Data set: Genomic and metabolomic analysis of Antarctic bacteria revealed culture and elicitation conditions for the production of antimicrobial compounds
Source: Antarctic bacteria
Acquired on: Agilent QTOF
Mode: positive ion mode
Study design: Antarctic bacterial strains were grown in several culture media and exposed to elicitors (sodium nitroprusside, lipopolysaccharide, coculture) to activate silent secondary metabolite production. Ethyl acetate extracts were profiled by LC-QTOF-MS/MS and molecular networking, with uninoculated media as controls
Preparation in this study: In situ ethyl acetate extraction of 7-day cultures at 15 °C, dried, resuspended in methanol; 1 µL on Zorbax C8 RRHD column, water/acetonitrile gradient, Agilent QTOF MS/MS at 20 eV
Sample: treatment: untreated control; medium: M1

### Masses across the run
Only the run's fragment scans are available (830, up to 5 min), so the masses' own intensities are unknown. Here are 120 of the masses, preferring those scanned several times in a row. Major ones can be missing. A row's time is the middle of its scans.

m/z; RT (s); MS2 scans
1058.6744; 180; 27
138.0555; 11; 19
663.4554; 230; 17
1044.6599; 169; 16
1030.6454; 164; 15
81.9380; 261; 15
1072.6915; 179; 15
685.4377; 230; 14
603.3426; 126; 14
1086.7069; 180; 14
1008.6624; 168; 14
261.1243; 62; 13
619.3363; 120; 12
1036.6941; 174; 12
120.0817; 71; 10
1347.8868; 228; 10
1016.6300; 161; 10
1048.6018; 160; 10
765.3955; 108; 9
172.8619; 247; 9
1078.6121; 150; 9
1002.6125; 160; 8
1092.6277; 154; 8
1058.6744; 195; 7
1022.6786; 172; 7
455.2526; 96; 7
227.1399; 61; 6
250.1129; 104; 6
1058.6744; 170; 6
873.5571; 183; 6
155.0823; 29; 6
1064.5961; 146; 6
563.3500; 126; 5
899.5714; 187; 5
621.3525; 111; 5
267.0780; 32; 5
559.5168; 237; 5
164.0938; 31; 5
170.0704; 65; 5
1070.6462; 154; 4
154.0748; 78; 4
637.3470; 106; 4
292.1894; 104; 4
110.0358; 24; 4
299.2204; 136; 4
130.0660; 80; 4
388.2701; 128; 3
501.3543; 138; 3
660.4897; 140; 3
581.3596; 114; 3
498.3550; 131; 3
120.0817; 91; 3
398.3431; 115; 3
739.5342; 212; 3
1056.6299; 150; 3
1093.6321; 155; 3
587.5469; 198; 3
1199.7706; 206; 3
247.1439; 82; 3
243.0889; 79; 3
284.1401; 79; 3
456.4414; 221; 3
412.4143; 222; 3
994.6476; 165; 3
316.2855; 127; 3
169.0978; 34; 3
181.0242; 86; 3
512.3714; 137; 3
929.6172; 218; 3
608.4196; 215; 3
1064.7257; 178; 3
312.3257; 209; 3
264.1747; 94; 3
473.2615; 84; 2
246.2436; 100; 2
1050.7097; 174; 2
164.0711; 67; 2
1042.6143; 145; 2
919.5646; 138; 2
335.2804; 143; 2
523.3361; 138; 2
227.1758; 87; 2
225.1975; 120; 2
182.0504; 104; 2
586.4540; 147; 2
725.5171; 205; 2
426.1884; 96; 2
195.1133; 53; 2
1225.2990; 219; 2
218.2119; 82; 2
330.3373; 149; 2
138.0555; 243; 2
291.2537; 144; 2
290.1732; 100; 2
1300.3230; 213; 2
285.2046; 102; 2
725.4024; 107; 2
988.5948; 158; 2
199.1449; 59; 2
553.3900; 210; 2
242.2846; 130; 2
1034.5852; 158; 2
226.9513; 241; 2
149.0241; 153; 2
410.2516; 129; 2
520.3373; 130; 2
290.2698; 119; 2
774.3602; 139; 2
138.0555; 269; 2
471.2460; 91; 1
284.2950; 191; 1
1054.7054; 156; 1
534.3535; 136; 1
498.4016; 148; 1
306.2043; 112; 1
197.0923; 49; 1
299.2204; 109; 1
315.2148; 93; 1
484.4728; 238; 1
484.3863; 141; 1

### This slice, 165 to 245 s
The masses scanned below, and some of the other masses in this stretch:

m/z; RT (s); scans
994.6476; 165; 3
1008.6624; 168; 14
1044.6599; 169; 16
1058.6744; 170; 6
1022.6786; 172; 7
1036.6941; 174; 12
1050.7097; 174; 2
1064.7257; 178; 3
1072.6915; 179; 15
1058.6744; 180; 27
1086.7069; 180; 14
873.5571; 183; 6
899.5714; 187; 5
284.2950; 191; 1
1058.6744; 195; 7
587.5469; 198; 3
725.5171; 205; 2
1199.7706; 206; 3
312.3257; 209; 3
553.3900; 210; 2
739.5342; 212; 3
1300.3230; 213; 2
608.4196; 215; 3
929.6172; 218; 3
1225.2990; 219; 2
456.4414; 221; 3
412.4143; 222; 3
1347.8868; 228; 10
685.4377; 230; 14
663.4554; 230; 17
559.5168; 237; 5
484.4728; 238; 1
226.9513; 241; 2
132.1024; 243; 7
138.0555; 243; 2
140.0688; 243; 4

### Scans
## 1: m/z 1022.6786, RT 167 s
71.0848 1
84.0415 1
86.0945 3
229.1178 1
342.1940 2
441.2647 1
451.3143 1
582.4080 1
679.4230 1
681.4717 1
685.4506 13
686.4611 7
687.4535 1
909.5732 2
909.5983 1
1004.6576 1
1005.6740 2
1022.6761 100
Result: Assigned ions: 1004.6576 C52H90N7O12+, 71.0848 C5H11+. [M+H]+ of C52H91N7O13; probably Surfactin B, CC(C)CCCCCCCCC1CC(=O)NC(CCC(=O)O)C(=O)NC(CC(C)C)C(=O)NC(CC(C)C)C(=O)NC(C(C)C)C(=O)NC(CC(=O)O)C(=O)NC(CC(C)C)C(=O)NC(CC(C)C)C(=O)O1 or a near isomer. (p = 0.74). Likely class: Peptidomimetics.
Candidates for C52H91N7O13 [M+H]+, with the chance of each: Surfactin B, CC(C)CCCCCCCCC1CC(=O)NC(CCC(=O)O)C(=O)NC(CC(C)C)C(=O)NC(CC(C)C)C(=O)NC(C(C)C)C(=O)NC(CC(=O)O)C(=O)NC(CC(C)C)C(=O)NC(CC(C)C)C(=O)O1, p=23%; Surfactin, CCCCCCCCCCCC1CC(=O)NC(CCC(=O)O)C(=O)NC(CC(C)C)C(=O)NC(CC(C)C)C(=O)NC(C(C)C)C(=O)NC(CC(=O)O)C(=O)NC(CC(C)C)C(=O)NC(CC(C)C)C(=O)O1, p=4%; other, p=73%

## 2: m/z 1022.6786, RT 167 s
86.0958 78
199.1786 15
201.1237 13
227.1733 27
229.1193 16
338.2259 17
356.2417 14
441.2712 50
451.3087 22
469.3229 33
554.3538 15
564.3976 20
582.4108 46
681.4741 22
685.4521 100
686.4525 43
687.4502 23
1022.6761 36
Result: Surfactin B, CC(C)CCCCCCCCC1CC(=O)NC(CCC(=O)O)C(=O)NC(CC(C)C)C(=O)NC(CC(C)C)C(=O)NC(C(C)C)C(=O)NC(CC(=O)O)C(=O)NC(CC(C)C)C(=O)NC(CC(C)C)C(=O)O1 or a close isomer (C52H91N7O13, [M+H]+). (p = 0.91). Likely class: Peptidomimetics.
Candidates for C52H91N7O13 [M+H]+, with the chance of each: Surfactin B, CC(C)CCCCCCCCC1CC(=O)NC(CCC(=O)O)C(=O)NC(CC(C)C)C(=O)NC(CC(C)C)C(=O)NC(C(C)C)C(=O)NC(CC(=O)O)C(=O)NC(CC(C)C)C(=O)NC(CC(C)C)C(=O)O1, p=20%; CCC(C)C1NC(=O)C(CC(C)C)NC(=O)C(CC(=O)O)NC(=O)C(C(C)C)NC(=O)C(CC(C)C)NC(=O)C(CC(C)C)NC(=O)C(CCC(=O)O)NC(=O)CC(CCCCCCCCC(C)C)OC1=O, p=14%; Surfactin, CCCCCCCCCCCC1CC(=O)NC(CCC(=O)O)C(=O)NC(CC(C)C)C(=O)NC(CC(C)C)C(=O)NC(C(C)C)C(=O)NC(CC(=O)O)C(=O)NC(CC(C)C)C(=O)NC(CC(C)C)C(=O)O1, p=6%; COC(=O)CC1NC(=O)C(C(C)C)NC(=O)C(CC(C)C)NC(=O)C(CC(C)C)NC(=O)C(CCC(=O)O)NC(=O)CC(CCCCCCCCC(C)C)OC(=O)C(C(C)C)NC(=O)C(CC(C)C)NC1=O, p=4%; CCC(C)CCCCCCCC1CC(=O)NC(CCC(=O)O)C(=O)NC(CC(C)C)C(=O)NC(CC(C)C)C(=O)NC(C(C)C)C(=O)NC(CC(=O)O)C(=O)NC(CC(C)C)C(=O)NC(CC(C)C)C(=O)O1, p=3%; other, p=53%

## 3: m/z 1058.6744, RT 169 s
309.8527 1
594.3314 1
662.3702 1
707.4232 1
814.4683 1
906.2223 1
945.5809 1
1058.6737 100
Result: Tentatively Surfactin C, CC(C)CCCCCCCCCC1CC(O)=NC(CCC(=O)O)C(O)=NC(CC(C)C)C(O)=NC(CC(C)C)C(O)=NC(C(C)C)C(O)=NC(CC(=O)O)C(O)=NC(CC(C)C)C(O)=NC(CC(C)C)C(=O)O1 or a related isomer (C53H93N7O13, [M+Na]+). (p = 0.66).
Candidates for C53H93N7O13 [M+Na]+, with the chance of each: Surfactin C, CC(C)CCCCCCCCCC1CC(O)=NC(CCC(=O)O)C(O)=NC(CC(C)C)C(O)=NC(CC(C)C)C(O)=NC(C(C)C)C(O)=NC(CC(=O)O)C(O)=NC(CC(C)C)C(O)=NC(CC(C)C)C(=O)O1, p=49%; other, p=51%

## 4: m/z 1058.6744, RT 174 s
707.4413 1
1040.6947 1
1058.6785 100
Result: [M+Na]+ of C53H93N7O13; probably Surfactin C, CC(C)CCCCCCCCCC1CC(O)=NC(CCC(=O)O)C(O)=NC(CC(C)C)C(O)=NC(CC(C)C)C(O)=NC(C(C)C)C(O)=NC(CC(=O)O)C(O)=NC(CC(C)C)C(O)=NC(CC(C)C)C(=O)O1 or a near isomer. Another ion of the same compound would help confirm this. (p = 0.71)

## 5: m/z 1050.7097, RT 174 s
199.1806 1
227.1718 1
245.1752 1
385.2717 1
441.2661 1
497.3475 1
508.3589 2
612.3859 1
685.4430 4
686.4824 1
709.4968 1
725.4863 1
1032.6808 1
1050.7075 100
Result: Likely formula C54H95N7O13 ([M+H]+, ion C54H96N7O13+). A better scan would help confirm this. (p = 0.85).
Candidates for C54H95N7O13 [M+H]+, with the chance of each: CCCCCCCCCCCCCC1CC(=O)NC(CCC(=O)O)C(=O)NC(CC(C)C)C(=O)NC(CC(C)C)C(=O)NC(C(C)C)C(=O)NC(CC(=O)O)C(=O)NC(CC(C)C)C(=O)NC(CC(C)C)C(=O)O1 (in silico), p=4%; Surfactin D, CC(C)CCCCCCCCCCC1CC(=O)NC(CCC(=O)O)C(=O)NC(CC(C)C)C(=O)NC(CC(C)C)C(=O)NC(C(C)C)C(=O)NC(CC(=O)O)C(=O)NC(CC(C)C)C(=O)NC(CC(C)C)C(=O)O1, p=3%; CCCC1NC(=O)C(CCC(=O)O)NC(=O)CC(CCCCCCCCCCCC(C)C)OC(=O)C(C(C)C)NC(=O)C(CC(C)C)NC(=O)C(CC(=O)O)NC(=O)C(CC(C)C)NC(=O)C(CC(C)C)NC1=O, p=3%; CCC(C)C1NC(=O)C(CC(C)C)NC(=O)C(CC(=O)O)NC(=O)C(C(C)C)NC(=O)C(CC(C)C)NC(=O)C(CC(C)C)NC(=O)C(CCC(=O)O)NC(=O)CC(CCCCCCCCCCC(C)C)OC1=O (in silico), p=3%; CCC(C)CCCCCCCCC1CC(=O)NC(CCC(=O)OC)C(=O)NC(CC(C)C)C(=O)NC(CC(C)C)C(=O)NC(C(C)C)C(=O)NC(CC(=O)O)C(=O)NC(CC(C)C)C(=O)NC(CC(C)C)C(=O)O1, p=3%; other, p=84%

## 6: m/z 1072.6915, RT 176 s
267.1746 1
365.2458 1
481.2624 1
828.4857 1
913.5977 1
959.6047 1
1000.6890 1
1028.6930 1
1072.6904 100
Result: Comes out with scan 5, and the two masses fit one molecule, C54H95N7O13, as [M+H]+ there and [M+Na]+ here. The ion is then C54H95N7NaO13+.
Candidates for C54H95N7O13 [M+Na]+, with the chance of each: Surfactin D, CC(C)CCCCCCCCCCC1CC(=O)NC(CCC(=O)O)C(=O)NC(CC(C)C)C(=O)NC(CC(C)C)C(=O)NC(C(C)C)C(=O)NC(CC(=O)O)C(=O)NC(CC(C)C)C(=O)NC(CC(C)C)C(=O)O1, p=11%; CCCC1NC(=O)C(CCC(=O)O)NC(=O)CC(CCCCCCCCCCCC(C)C)OC(=O)C(C(C)C)NC(=O)C(CC(C)C)NC(=O)C(CC(=O)O)NC(=O)C(CC(C)C)NC(=O)C(CC(C)C)NC1=O, p=4%; other, p=85%

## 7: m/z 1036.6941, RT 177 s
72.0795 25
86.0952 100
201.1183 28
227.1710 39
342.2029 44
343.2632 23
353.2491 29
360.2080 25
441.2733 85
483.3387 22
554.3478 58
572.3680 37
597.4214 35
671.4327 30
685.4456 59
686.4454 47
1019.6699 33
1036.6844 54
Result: Elutes with scan 3, and together they fit one molecule, C53H93N7O13, as [M+Na]+ there and [M+H]+ here. That would make the ion C53H94N7O13+.

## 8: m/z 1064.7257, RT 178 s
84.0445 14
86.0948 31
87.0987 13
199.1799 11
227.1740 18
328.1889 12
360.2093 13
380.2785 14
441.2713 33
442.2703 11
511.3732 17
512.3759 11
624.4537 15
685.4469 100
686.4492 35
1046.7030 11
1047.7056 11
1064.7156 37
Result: Ion formula probably C55H98N7O13+. The call may need more than this one scan. (p = 0.56).
Candidates for C55H97N7O13 [M+H]+, with the chance of each: CC(C)CCCCCCCCCCCC1CC(=O)NC(CCC(=O)O)C(=O)NC(CC(C)C)C(=O)NC(CC(C)C)C(=O)NC(C(C)C)C(=O)NC(CC(=O)O)C(=O)NC(CC(C)C)C(=O)NC(CC(C)C)C(=O)O1 (in silico), p=7%; CCC(C)C1NC(=O)C(CC(C)C)NC(=O)C(CC(=O)O)NC(=O)C(CC(C)C)NC(=O)C(CC(C)C)NC(=O)C(CC(C)C)NC(=O)C(CCC(=O)O)NC(=O)CC(CCCCCCCCCCC(C)C)OC1=O, p=3%; Pumilacidin D, CC(C)CCCCCCCCCCCC1CC(O)=NC(CCC(=O)O)C(O)=NC(CC(C)C)C(O)=NC(CC(C)C)C(O)=NC(CC(C)C)C(O)=NC(CC(=O)O)C(O)=NC(CC(C)C)C(O)=NC(C(C)C)C(=O)O1, p=3%; other, p=87%

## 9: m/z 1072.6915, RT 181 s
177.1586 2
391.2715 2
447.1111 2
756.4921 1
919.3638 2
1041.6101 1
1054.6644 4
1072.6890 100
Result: Appears at about the same time as scan 5, and the two masses fit one molecule, C54H95N7O13, as [M+H]+ there and [M+Na]+ here. Tentatively Surfactin D, CC(C)CCCCCCCCCCC1CC(=O)NC(CCC(=O)O)C(=O)NC(CC(C)C)C(=O)NC(CC(C)C)C(=O)NC(C(C)C)C(=O)NC(CC(=O)O)C(=O)NC(CC(C)C)C(=O)NC(CC(C)C)C(=O)O1 or a related isomer (C54H95N7O13, [M+Na]+). A better scan would help confirm this. (p = 0.67).
Candidates for C54H95N7O13 [M+Na]+, with the chance of each: Surfactin D, CC(C)CCCCCCCCCCC1CC(=O)NC(CCC(=O)O)C(=O)NC(CC(C)C)C(=O)NC(CC(C)C)C(=O)NC(C(C)C)C(=O)NC(CC(=O)O)C(=O)NC(CC(C)C)C(=O)NC(CC(C)C)C(=O)O1, p=13%; other, p=87%

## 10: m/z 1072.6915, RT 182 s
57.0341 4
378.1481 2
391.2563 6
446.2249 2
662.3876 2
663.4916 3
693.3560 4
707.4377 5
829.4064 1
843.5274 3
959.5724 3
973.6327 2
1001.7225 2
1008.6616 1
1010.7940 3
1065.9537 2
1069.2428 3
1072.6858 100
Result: Comes out with scan 5, and the two masses fit one molecule, C54H95N7O13, as [M+H]+ there and [M+Na]+ here. [M+Na]+ of C54H95N7O13; probably Surfactin D, CC(C)CCCCCCCCCCC1CC(=O)NC(CCC(=O)O)C(=O)NC(CC(C)C)C(=O)NC(CC(C)C)C(=O)NC(C(C)C)C(=O)NC(CC(=O)O)C(=O)NC(CC(C)C)C(=O)NC(CC(C)C)C(=O)O1 or a near isomer. A better scan would help confirm this. (p = 0.72).
Candidates for C54H95N7O13 [M+Na]+, with the chance of each: Surfactin D, CC(C)CCCCCCCCCCC1CC(=O)NC(CCC(=O)O)C(=O)NC(CC(C)C)C(=O)NC(CC(C)C)C(=O)NC(C(C)C)C(=O)NC(CC(=O)O)C(=O)NC(CC(C)C)C(=O)NC(CC(C)C)C(=O)O1, p=29%; CCCC1NC(=O)C(CCC(=O)O)NC(=O)CC(CCCCCCCCCCCC(C)C)OC(=O)C(C(C)C)NC(=O)C(CC(C)C)NC(=O)C(CC(=O)O)NC(=O)C(CC(C)C)NC(=O)C(CC(C)C)NC1=O, p=4%; CCCCCCCCCCCCCC1CC(=O)NC(CCC(=O)O)C(=O)NC(CC(C)C)C(=O)NC(CC(C)C)C(=O)NC(CC(C)C)C(=O)NC(CC(=O)O)C(=O)NC(CC(C)C)C(=O)NC(C(C)C)C(=O)O1, p=4%; other, p=63%

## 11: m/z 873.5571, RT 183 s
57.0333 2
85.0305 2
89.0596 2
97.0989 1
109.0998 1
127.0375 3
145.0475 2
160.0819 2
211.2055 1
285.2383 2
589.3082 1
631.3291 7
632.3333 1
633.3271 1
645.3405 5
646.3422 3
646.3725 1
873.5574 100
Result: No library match. Formula: undetermined. Low-mass fragments fit 89.0596 C4H9O2+, 57.0333 C3H5O+.

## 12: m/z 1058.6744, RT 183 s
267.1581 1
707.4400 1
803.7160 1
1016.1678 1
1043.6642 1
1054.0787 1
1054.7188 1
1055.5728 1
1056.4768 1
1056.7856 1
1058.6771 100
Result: Ion formula probably C53H93N7NaO13+. A better scan would help confirm this.

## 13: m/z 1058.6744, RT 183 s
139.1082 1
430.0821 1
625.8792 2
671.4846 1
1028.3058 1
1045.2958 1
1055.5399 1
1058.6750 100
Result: Ion formula probably C53H93N7NaO13+. A better scan would help confirm this.

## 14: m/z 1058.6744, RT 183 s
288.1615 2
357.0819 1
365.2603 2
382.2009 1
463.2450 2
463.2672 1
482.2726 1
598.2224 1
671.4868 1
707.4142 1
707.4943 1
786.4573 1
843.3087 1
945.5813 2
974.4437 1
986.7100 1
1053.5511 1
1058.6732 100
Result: Tentatively Surfactin C, CC(C)CCCCCCCCCC1CC(O)=NC(CCC(=O)O)C(O)=NC(CC(C)C)C(O)=NC(CC(C)C)C(O)=NC(C(C)C)C(O)=NC(CC(=O)O)C(O)=NC(CC(C)C)C(O)=NC(CC(C)C)C(=O)O1 or a related isomer (C53H93N7O13, [M+Na]+). (p = 0.55).
Candidates for C53H93N7O13 [M+Na]+, with the chance of each: Surfactin C, CC(C)CCCCCCCCCC1CC(O)=NC(CCC(=O)O)C(O)=NC(CC(C)C)C(O)=NC(CC(C)C)C(O)=NC(C(C)C)C(O)=NC(CC(=O)O)C(O)=NC(CC(C)C)C(O)=NC(CC(C)C)C(=O)O1, p=33%; other, p=67%

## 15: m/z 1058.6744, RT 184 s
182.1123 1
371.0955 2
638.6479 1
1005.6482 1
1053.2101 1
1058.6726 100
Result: Tentatively Surfactin C, CC(C)CCCCCCCCCC1CC(O)=NC(CCC(=O)O)C(O)=NC(CC(C)C)C(O)=NC(CC(C)C)C(O)=NC(C(C)C)C(O)=NC(CC(=O)O)C(O)=NC(CC(C)C)C(O)=NC(CC(C)C)C(=O)O1 or a related isomer (C53H93N7O13, [M+Na]+). (p = 0.52).
Candidates for C53H93N7O13 [M+Na]+, with the chance of each: Surfactin C, CC(C)CCCCCCCCCC1CC(O)=NC(CCC(=O)O)C(O)=NC(CC(C)C)C(O)=NC(CC(C)C)C(O)=NC(C(C)C)C(O)=NC(CC(=O)O)C(O)=NC(CC(C)C)C(O)=NC(CC(C)C)C(=O)O1, p=41%; other, p=59%

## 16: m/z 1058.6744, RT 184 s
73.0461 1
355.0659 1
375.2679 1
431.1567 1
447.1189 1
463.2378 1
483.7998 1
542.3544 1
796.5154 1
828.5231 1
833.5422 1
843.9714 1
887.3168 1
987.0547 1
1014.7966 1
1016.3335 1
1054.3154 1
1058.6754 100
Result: Ion formula probably C53H93N7NaO13+. A better scan would help confirm this.

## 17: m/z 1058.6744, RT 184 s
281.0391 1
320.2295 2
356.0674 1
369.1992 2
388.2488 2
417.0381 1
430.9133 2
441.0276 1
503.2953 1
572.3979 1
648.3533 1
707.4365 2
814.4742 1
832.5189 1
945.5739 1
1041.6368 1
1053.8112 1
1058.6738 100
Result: Tentatively Surfactin C, CC(C)CCCCCCCCCC1CC(O)=NC(CCC(=O)O)C(O)=NC(CC(C)C)C(O)=NC(CC(C)C)C(O)=NC(C(C)C)C(O)=NC(CC(=O)O)C(O)=NC(CC(C)C)C(O)=NC(CC(C)C)C(=O)O1 or a related isomer (C53H93N7O13, [M+Na]+). A better scan would help confirm this. (p = 0.57)

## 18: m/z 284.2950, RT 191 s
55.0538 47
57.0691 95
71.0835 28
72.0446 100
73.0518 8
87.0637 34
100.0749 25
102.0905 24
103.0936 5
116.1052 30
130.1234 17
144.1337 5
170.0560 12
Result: Assigned ions: 116.1052 C6H14NO+, 72.0446 C3H6NO+, 57.0691 C4H9+, 55.0538 C4H7+. Tentatively N,N-dimethylhexadecanamide, CCCCCCCCCCCCCCCC(=O)N(C)C or a related isomer (C18H37NO, [M+H]+). (p = 0.62)

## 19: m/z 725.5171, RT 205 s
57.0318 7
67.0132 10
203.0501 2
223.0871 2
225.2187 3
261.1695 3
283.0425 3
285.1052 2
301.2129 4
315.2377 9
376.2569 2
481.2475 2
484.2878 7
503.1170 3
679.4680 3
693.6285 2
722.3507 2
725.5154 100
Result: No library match. Formula: undetermined. Low-mass fragments fit 57.0318 C3H5O+.

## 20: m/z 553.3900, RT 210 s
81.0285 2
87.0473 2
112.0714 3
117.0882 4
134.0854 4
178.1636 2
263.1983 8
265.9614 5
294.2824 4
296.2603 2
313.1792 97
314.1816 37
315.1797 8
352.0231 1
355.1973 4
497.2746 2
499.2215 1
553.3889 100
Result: Ion formula probably C30H58NaO5S+. (p = 0.71).
Candidates for C30H58O5S [M+Na]+, with the chance of each: Didodecyl 3,3'-sulphinylbispropionate, CCCCCCCCCCCCOC(=O)CC[S+]([O-])CCC(=O)OCCCCCCCCCCCC, p=37%; other, p=63%

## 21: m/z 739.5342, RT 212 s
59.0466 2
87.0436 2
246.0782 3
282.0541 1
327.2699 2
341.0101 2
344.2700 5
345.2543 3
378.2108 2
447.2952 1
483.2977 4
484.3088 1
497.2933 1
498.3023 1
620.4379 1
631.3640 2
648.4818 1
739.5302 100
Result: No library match. Formula: undetermined. Low-mass fragments fit 87.0436 C4H7O2+.

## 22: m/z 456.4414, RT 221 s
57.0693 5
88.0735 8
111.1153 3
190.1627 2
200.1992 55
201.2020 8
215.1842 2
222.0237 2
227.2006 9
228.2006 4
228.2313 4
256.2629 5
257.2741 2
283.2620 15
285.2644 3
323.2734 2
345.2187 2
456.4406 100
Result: Peaks explained: 283.2620 C18H35O2+, 256.2629 C16H34NO+, 228.2313 C14H30NO+, 227.2006 C14H27O2+, 200.1992 C12H26NO+, 57.0693 C4H9+. Ion formula probably C28H58NO3+. (p = 0.60)

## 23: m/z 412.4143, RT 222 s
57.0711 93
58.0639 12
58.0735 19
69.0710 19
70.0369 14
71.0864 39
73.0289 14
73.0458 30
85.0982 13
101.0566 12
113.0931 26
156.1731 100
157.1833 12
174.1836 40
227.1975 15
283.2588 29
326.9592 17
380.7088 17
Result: Assigned ions: 227.1975 C14H27O2+, 174.1836 C10H24NO+, 156.1731 C10H22N+, 71.0864 C5H11+, 69.0710 C5H9+, 57.0711 C4H9+. Ion formula probably C26H54NO2+. (p = 0.57)

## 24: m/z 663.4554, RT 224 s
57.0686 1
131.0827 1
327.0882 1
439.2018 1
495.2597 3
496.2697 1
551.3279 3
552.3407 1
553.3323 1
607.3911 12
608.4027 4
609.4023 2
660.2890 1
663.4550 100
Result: C42H63O4P, [M+H]+: Tris(2,4-di-tert-butylphenyl)phosphate or an isomer (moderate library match). CC(C)(C)c1cc(C(C)(C)C)ccc1OP(=O)(Oc1ccc(C(C)(C)C)cc1C(C)(C)C)Oc1ccc(C(C)(C)C)cc1C(C)(C)C

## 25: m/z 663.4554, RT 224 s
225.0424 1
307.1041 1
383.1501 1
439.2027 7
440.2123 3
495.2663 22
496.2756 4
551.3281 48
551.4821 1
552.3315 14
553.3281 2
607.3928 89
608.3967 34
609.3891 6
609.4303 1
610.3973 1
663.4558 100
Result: Neutral losses: C4H8 (butene) to 607.3928. Putatively Tris(2,4-di-tert-butylphenyl)phosphate (C42H63O4P, [M+H]+): CC(C)(C)c1ccc(OP(=O)(Oc2ccc(C(C)(C)C)cc2C(C)(C)C)Oc2ccc(C(C)(C)C)cc2C(C)(C)C)c(C(C)(C)C)c1

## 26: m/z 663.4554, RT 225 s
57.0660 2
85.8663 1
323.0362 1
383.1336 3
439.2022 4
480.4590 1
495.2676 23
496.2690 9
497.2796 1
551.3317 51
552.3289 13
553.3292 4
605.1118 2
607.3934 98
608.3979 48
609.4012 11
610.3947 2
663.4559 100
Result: [M+H]+ of Tris(2,4-di-tert-butylphenyl)phosphate (C42H63O4P); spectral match. CC(C)(C)c1ccc(OP(=O)(Oc2ccc(C(C)(C)C)cc2C(C)(C)C)Oc2ccc(C(C)(C)C)cc2C(C)(C)C)c(C(C)(C)C)c1

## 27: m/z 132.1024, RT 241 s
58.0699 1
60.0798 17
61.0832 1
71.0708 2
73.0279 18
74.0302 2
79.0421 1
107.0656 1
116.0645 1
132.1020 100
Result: Assigned ions: 73.0279 C3H5O2+, 60.0798 C3H10N+. The ion is C6H14NO2+. (p = 1.00).
Candidates, with the chance of each: 2-formyloxyethyl(trimethyl)azanium, C[N+](C)(C)CCOC=O as [M]+, p=18%; Beta-alanine betaine, C[N+](C)(C)CCC(=O)[O-] as [M+H]+, p=5%; other, p=77%

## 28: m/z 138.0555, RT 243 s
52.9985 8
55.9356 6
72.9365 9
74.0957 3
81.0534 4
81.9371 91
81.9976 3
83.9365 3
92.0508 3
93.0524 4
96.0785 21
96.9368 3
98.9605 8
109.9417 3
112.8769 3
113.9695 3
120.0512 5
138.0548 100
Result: The ion is C7H8NO2+. A better scan would help confirm this. Much of the strong signal is not assigned to this ion.

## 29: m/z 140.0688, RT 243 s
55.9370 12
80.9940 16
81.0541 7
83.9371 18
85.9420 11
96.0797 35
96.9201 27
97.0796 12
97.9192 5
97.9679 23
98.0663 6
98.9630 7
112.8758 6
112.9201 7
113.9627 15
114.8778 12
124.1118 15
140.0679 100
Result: Ion formula probably C5H11NNaO2+. A better scan would help confirm this.

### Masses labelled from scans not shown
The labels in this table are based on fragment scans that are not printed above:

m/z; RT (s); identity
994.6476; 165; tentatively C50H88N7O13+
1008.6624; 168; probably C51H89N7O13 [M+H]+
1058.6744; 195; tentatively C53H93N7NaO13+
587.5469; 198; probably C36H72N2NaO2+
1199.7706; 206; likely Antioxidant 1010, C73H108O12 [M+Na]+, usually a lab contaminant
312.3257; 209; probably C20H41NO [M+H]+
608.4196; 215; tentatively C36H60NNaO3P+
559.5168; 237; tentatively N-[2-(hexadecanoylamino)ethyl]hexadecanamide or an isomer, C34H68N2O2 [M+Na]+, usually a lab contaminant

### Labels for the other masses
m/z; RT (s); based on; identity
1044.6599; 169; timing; probably [M+Na]+ of the molecule that gives 1022.6786 (likely Surfactin B or an isomer)
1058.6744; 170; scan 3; tentatively Surfactin C or an isomer, C53H93N7O13 [M+Na]+
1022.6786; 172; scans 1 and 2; likely Surfactin B or an isomer, C52H91N7O13 [M+H]+
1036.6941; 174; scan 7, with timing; probably [M+H]+ of the molecule that gives 1058.6744 (tentatively Surfactin C or an isomer)
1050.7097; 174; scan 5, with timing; probably [M+H]+ of the molecule that gives 1072.6915 (likely Surfactin D or an isomer)
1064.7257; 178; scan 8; tentatively C55H98N7O13+
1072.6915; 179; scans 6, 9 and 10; likely Surfactin D or an isomer, C54H95N7O13 [M+Na]+
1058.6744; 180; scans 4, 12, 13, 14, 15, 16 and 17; likely Surfactin C or an isomer, C53H93N7O13 [M+Na]+
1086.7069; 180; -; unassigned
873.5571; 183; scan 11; unassigned
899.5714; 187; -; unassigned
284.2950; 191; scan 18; tentatively N,N-dimethylhexadecanamide or an isomer, C18H37NO [M+H]+, usually a lab contaminant
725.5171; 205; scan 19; unassigned
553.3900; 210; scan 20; tentatively C30H58NaO5S+
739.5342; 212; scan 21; unassigned
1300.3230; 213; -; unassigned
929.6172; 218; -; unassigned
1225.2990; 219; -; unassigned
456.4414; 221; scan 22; tentatively C28H58NO3+
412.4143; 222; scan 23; tentatively C26H54NO2+
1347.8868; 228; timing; probably [2M+Na]+ of the molecule that gives 663.4554 (putatively Tris(2,4-di-tert-butylphenyl)phosphate), usually a lab contaminant
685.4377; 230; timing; probably [M+Na]+ of the molecule that gives 663.4554 (putatively Tris(2,4-di-tert-butylphenyl)phosphate), usually a lab contaminant
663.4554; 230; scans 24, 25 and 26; putatively Tris(2,4-di-tert-butylphenyl)phosphate, C42H63O4P [M+H]+, usually a lab contaminant
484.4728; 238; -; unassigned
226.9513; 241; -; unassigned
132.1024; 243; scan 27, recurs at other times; C6H14NO2+ (perhaps background, or a peak's tail)
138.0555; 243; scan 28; probably C7H8NO2+ (the spectrum may be mixed)
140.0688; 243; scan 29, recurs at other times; tentatively C5H11NNaO2+ (perhaps background, or a peak's tail)

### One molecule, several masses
- At 170 s, 2 masses probably come from one molecule, tentatively Surfactin C or an isomer (C53H93N7O13): 1058.6744 [M+Na]+ and 1036.6941 [M+H]+.
- At 172 s, 2 masses probably come from one molecule, likely Surfactin B or an isomer (C52H91N7O13): 1022.6786 [M+H]+ and 1044.6599 [M+Na]+.
- At 179 s, 2 masses probably come from one molecule, likely Surfactin D or an isomer (C54H95N7O13): 1072.6915 [M+Na]+ and 1050.7097 [M+H]+.
- At 230 s, 3 masses probably come from one molecule, putatively Tris(2,4-di-tert-butylphenyl)phosphate (C42H63O4P), usually a lab contaminant: 663.4554 [M+H]+, 685.4377 [M+Na]+ and 1347.8868 [2M+Na]+.